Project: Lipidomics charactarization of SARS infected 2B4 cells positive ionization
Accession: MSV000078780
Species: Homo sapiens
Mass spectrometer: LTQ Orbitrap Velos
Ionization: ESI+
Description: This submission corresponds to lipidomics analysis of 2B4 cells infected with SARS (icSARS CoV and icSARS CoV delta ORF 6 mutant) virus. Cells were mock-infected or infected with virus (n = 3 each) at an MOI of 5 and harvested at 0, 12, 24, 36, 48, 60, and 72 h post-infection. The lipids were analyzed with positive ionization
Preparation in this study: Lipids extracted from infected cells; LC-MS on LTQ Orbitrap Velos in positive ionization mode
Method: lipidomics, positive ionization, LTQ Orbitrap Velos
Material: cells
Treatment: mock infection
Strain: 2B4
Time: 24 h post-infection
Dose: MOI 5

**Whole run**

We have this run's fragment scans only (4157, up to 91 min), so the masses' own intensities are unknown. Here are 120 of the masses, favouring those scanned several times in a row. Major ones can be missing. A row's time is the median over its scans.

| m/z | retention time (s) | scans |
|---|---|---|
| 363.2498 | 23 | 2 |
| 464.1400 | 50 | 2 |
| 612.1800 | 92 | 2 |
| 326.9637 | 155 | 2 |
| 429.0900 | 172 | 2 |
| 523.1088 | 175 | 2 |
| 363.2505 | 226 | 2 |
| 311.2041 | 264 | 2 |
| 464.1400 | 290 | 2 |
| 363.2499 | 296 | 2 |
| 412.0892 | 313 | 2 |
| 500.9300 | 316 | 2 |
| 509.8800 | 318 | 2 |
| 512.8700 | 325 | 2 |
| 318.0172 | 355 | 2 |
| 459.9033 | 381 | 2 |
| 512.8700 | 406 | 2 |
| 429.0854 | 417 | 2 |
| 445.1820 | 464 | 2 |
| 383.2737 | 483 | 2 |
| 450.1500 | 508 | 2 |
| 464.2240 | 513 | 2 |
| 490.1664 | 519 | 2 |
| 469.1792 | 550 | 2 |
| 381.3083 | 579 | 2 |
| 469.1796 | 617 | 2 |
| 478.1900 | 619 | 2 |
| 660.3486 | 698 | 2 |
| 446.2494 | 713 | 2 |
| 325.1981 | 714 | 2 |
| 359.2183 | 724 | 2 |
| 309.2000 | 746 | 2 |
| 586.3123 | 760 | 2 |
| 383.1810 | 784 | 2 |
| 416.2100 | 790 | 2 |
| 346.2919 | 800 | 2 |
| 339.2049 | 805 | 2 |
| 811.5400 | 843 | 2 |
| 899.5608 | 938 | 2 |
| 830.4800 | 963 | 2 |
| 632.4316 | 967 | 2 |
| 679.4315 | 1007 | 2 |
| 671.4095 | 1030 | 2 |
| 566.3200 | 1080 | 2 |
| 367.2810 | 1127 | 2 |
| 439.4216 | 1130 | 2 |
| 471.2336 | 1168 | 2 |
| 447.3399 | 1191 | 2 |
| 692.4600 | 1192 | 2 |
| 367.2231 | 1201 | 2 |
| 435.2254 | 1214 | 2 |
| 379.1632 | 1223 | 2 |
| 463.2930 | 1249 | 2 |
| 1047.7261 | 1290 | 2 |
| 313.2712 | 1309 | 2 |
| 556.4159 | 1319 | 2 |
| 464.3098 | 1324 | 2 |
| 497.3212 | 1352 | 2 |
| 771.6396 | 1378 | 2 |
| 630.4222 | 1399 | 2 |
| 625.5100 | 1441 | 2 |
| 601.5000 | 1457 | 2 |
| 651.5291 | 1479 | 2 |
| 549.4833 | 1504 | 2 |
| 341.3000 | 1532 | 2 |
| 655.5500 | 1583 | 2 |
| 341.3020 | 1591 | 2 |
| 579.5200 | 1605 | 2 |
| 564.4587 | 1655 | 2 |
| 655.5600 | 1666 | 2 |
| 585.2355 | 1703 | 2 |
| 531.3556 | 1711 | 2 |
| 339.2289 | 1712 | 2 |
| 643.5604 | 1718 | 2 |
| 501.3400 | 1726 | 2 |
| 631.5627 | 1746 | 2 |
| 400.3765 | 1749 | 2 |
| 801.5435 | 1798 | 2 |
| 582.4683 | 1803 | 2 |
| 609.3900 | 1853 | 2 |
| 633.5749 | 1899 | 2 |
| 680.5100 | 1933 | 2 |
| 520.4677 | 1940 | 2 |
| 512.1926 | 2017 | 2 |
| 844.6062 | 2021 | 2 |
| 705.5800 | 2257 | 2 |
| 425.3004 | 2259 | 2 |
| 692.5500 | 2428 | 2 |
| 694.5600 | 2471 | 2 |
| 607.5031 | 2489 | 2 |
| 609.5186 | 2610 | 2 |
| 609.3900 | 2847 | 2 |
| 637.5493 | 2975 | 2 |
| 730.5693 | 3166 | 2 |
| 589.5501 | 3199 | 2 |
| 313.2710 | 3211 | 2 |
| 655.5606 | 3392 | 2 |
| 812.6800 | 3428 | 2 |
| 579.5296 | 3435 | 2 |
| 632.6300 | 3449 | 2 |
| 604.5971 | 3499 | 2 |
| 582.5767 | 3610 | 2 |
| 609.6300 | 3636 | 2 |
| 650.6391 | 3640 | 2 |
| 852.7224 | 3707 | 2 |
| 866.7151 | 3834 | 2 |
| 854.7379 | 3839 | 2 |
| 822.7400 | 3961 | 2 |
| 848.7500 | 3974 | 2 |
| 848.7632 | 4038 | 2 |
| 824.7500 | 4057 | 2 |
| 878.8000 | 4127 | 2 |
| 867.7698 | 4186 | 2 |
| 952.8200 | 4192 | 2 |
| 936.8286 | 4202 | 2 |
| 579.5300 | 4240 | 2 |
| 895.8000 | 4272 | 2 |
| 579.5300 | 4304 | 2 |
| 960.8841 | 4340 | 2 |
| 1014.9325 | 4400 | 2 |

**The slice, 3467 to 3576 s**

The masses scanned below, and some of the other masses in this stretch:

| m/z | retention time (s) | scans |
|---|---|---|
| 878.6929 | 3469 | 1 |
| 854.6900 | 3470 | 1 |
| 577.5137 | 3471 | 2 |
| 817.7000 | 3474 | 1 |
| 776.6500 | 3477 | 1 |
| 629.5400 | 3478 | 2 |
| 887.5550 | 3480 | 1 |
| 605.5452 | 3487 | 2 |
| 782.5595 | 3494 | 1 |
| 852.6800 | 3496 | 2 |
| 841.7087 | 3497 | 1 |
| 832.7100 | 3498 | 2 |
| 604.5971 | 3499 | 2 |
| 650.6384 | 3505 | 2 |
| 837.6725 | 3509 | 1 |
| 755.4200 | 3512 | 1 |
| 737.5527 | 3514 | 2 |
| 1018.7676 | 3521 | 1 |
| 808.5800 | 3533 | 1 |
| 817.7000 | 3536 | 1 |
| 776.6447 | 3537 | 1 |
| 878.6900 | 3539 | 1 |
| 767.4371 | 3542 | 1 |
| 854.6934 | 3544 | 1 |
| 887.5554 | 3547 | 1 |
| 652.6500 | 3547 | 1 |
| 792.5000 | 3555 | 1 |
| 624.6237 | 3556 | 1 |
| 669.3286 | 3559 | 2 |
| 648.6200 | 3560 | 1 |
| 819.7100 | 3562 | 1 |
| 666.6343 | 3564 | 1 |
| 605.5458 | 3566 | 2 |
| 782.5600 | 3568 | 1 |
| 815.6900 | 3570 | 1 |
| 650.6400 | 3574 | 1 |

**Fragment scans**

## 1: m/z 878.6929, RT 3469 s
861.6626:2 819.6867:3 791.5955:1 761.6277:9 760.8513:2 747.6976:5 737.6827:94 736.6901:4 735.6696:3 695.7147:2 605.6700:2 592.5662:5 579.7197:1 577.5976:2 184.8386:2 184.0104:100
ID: Best ion formula, uncertain: C52H97NO7P+. A better scan would help confirm this.

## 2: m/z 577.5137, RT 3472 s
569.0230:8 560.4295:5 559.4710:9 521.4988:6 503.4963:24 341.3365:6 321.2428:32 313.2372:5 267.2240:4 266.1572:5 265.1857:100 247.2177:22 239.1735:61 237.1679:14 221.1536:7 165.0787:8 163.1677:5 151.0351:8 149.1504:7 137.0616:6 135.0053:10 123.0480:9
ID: The ion is C37H69O4+. A better scan would help confirm this.

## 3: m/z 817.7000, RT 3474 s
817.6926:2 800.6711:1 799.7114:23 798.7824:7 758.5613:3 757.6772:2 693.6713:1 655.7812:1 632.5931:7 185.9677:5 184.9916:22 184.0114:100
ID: Best ion formula, uncertain: C47H96N2O6P+. The selected precursor is its M+2 isotope peak.

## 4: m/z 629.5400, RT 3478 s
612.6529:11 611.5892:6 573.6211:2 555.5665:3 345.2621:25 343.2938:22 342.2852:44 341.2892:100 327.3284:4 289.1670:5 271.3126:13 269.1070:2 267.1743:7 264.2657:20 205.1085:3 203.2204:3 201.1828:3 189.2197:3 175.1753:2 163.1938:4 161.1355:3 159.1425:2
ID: Formula candidates: C36H73N2O6+ 0.49. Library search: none.

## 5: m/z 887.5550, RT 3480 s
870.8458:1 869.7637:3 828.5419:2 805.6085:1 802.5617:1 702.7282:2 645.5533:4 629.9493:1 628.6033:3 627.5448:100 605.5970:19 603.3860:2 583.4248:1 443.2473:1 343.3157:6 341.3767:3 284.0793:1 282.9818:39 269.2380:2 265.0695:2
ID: Tentatively the lipid PI 38:4 (C47H83O13P, [M+H]+). A better scan would help confirm this.
Annotated peaks:
- 282.9818 C7H8O10P+
- 605.5970 C44H77+

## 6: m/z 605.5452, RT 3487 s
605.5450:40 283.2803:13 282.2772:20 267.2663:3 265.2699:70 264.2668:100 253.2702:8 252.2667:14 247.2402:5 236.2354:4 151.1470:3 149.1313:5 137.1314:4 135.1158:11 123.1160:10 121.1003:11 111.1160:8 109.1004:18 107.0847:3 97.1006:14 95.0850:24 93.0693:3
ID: By mass alone: 149.1313 C11H17+, 135.1158 C10H15+, 123.1160 C9H15+, 121.1003 C9H13+, 111.1160 C8H15+, 109.1004 C8H13+, 97.1006 C7H13+, 95.0850 C7H11+. Formula: undetermined. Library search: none.

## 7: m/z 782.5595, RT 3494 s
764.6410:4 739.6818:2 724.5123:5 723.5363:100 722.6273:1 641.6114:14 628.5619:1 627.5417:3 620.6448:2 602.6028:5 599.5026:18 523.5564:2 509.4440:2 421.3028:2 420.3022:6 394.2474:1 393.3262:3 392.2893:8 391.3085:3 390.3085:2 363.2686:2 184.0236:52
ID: The ion is C42H82NNaO8P+. A better scan would help confirm this.

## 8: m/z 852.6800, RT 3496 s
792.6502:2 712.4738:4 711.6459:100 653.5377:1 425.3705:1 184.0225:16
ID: Best ion formula, uncertain: C50H95NO7P+. A better scan would help confirm this.

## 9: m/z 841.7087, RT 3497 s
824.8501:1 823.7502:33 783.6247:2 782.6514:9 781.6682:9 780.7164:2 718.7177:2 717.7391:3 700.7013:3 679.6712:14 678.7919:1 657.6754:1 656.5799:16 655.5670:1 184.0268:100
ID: Tentatively the lipid SM 44:2;O2 (C49H97N2O6P, [M+H]+). A better scan would help confirm this.
Annotated peaks:
- 184.0268 C8H9O3P+•
- 679.6712 C48H87O+

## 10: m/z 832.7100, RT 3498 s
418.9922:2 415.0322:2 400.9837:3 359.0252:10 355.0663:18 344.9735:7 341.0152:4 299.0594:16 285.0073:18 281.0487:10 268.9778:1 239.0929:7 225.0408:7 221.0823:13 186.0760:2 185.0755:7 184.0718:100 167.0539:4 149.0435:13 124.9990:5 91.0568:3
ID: Likely siloxane background ion.

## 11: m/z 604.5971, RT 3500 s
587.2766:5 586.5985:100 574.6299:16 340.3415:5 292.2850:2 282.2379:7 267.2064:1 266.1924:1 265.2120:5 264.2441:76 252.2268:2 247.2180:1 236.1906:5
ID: The ion is C40H78NO2+. A better scan would help confirm this. Some main peaks are unassigned, so the spectrum may be mixed.

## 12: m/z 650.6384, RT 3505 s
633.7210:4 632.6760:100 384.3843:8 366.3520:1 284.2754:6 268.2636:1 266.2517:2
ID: Best ion formula, uncertain: C42H84NO3+. A better scan would help confirm this. Some main peaks are unassigned, so the spectrum may be mixed.

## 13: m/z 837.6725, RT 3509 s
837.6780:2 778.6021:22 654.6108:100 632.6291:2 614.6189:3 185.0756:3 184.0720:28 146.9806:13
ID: Likely the lipid SM 42:1;O2 (C47H95N2O6P, [M+Na]+).
Annotated peaks:
- 146.9806 C2H5NaO4P+
- 778.6021 C44H86NNaO6P+ loss of C3H9N
- 837.6780 precursor

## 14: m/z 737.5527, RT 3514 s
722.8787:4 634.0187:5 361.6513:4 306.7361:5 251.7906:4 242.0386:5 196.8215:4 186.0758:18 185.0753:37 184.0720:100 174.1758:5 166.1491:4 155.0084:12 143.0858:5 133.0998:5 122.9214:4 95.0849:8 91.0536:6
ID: Likely the lipid SM 37:5;O2 (C42H77N2O6P, [M+H]+).
Annotated peaks:
- 91.0536 C7H7+
- 95.0849 C7H11+
- 133.0998 C10H13+
- 184.0720 C5H15NO4P+

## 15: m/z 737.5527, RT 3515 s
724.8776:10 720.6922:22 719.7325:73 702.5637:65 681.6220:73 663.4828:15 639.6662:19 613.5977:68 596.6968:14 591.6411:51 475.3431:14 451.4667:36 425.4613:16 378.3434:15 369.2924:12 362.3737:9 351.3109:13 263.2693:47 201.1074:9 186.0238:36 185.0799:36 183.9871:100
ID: Best ion formula, uncertain: C42H78N2O6P+. A better scan would help confirm this.

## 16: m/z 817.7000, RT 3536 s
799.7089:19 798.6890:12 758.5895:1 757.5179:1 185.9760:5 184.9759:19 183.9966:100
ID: Best ion formula, uncertain: C47H96N2O6P+. The selected precursor is its M+2 isotope peak.

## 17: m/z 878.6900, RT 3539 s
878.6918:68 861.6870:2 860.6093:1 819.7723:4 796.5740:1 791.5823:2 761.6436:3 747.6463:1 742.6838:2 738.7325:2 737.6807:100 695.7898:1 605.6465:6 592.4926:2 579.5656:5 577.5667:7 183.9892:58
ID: Best ion formula, uncertain: C52H97NO7P+.

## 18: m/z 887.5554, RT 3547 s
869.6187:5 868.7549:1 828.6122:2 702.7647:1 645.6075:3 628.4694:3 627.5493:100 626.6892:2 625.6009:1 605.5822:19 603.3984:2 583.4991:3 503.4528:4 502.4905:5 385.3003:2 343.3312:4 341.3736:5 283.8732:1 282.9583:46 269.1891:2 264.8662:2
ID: Ion C47H84O13P+, likely [M+H]+ of C47H83O13P; structure open. Likely class: Glycerophospholipids. A better scan would help confirm this.
Annotated peaks:
- 341.3736 C23H49O+
- 503.4528 C30H64O3P+
- 605.5822 C40H77O3+
- 627.5493 C38H75O6+

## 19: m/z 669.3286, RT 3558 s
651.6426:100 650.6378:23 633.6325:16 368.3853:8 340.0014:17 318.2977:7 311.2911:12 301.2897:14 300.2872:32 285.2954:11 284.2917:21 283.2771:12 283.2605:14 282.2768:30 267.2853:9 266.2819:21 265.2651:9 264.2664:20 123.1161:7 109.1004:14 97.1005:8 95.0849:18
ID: By mass alone: 123.1161 C9H15+, 109.1004 C8H13+, 97.1005 C7H13+, 95.0849 C7H11+. Formula: undetermined. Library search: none.

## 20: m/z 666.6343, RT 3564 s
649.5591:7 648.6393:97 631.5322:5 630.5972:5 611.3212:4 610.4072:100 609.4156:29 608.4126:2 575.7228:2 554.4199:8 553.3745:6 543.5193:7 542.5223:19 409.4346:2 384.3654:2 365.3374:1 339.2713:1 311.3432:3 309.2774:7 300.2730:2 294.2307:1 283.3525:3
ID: Best ion formula, uncertain: C42H84NO4+. A better scan would help confirm this. Some main peaks are unassigned, so the spectrum may be mixed.

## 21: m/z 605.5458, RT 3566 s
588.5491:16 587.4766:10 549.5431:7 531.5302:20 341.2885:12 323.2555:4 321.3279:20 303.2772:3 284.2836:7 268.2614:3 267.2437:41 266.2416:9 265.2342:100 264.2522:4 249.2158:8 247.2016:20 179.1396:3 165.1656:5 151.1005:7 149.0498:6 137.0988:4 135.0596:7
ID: The ion is C39H73O4+. A better scan would help confirm this.

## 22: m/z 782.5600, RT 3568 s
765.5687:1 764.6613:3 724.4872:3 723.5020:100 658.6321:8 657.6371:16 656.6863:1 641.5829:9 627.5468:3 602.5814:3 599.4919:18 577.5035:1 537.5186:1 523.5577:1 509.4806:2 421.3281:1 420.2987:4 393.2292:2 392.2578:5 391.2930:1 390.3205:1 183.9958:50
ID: Best ion formula, uncertain: C42H82NNaO8P+. A better scan would help confirm this. Some main peaks are unassigned, so the spectrum may be mixed.

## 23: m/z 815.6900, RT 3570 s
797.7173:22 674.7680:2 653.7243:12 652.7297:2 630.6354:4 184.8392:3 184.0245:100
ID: Best ion formula, uncertain: C47H96N2O6P+. A better scan would help confirm this.

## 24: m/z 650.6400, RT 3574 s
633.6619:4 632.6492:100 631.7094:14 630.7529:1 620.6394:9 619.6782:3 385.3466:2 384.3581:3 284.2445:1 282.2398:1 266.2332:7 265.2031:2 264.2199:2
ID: The ion is C42H84NO3+. A better scan would help confirm this. Some main peaks are unassigned, so the spectrum may be mixed.

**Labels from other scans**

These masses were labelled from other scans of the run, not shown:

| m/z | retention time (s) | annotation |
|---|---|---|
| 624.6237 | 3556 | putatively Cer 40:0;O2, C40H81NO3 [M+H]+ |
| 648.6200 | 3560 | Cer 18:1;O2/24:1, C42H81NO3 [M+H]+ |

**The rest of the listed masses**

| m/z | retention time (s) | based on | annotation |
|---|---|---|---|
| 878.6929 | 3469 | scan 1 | tentatively C52H97NO7P+ |
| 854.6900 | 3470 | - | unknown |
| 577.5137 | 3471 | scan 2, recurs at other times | probably C37H69O4+ (perhaps background, or a peak's tail) |
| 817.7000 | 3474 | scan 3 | perhaps an isotope peak of C47H96N2O6P+ |
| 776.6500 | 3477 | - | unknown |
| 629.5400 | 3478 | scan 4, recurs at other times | unknown (perhaps background, or a peak's tail) |
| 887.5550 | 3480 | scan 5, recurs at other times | tentatively PI 38:4, C47H83O13P [M+H]+ (perhaps background, or a peak's tail) |
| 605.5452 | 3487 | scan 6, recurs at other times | unknown (perhaps background, or a peak's tail) |
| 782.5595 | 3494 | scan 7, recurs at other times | probably C42H82NNaO8P+ (perhaps background, or a peak's tail) |
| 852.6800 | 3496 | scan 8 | tentatively C50H95NO7P+ |
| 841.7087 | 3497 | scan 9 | tentatively SM 44:2;O2, C49H97N2O6P [M+H]+ |
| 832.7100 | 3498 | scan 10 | probably a siloxane background ion |
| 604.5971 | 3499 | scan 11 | probably C40H78NO2+ (the spectrum may be mixed) |
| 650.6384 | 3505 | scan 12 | tentatively C42H84NO3+ (the spectrum may be mixed) |
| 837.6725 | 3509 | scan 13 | likely SM 42:1;O2, C47H95N2O6P [M+Na]+ |
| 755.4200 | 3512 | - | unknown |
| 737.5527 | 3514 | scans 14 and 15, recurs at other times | likely SM 37:5;O2, C42H77N2O6P [M+H]+ (perhaps background, or a peak's tail) |
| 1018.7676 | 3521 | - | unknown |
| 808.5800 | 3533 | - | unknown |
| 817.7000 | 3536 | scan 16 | perhaps an isotope peak of C47H96N2O6P+ |
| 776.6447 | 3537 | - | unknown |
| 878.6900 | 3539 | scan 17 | tentatively C52H97NO7P+ |
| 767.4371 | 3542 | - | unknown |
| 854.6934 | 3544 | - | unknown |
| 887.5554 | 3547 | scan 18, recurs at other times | probably C47H83O13P [M+H]+ (perhaps background, or a peak's tail) |
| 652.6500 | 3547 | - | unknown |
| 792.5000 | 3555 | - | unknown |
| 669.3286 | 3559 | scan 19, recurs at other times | unknown (perhaps background, or a peak's tail) |
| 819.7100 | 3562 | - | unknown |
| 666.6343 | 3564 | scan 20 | tentatively C42H84NO4+ (the spectrum may be mixed) |
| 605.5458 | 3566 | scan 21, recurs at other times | probably C39H73O4+ (perhaps background, or a peak's tail) |
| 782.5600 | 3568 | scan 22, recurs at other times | tentatively C42H82NNaO8P+ (the spectrum may be mixed) (perhaps background, or a peak's tail) |
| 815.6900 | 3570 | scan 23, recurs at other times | tentatively C47H96N2O6P+ (perhaps background, or a peak's tail) |
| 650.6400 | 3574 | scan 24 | probably C42H84NO3+ (the spectrum may be mixed) |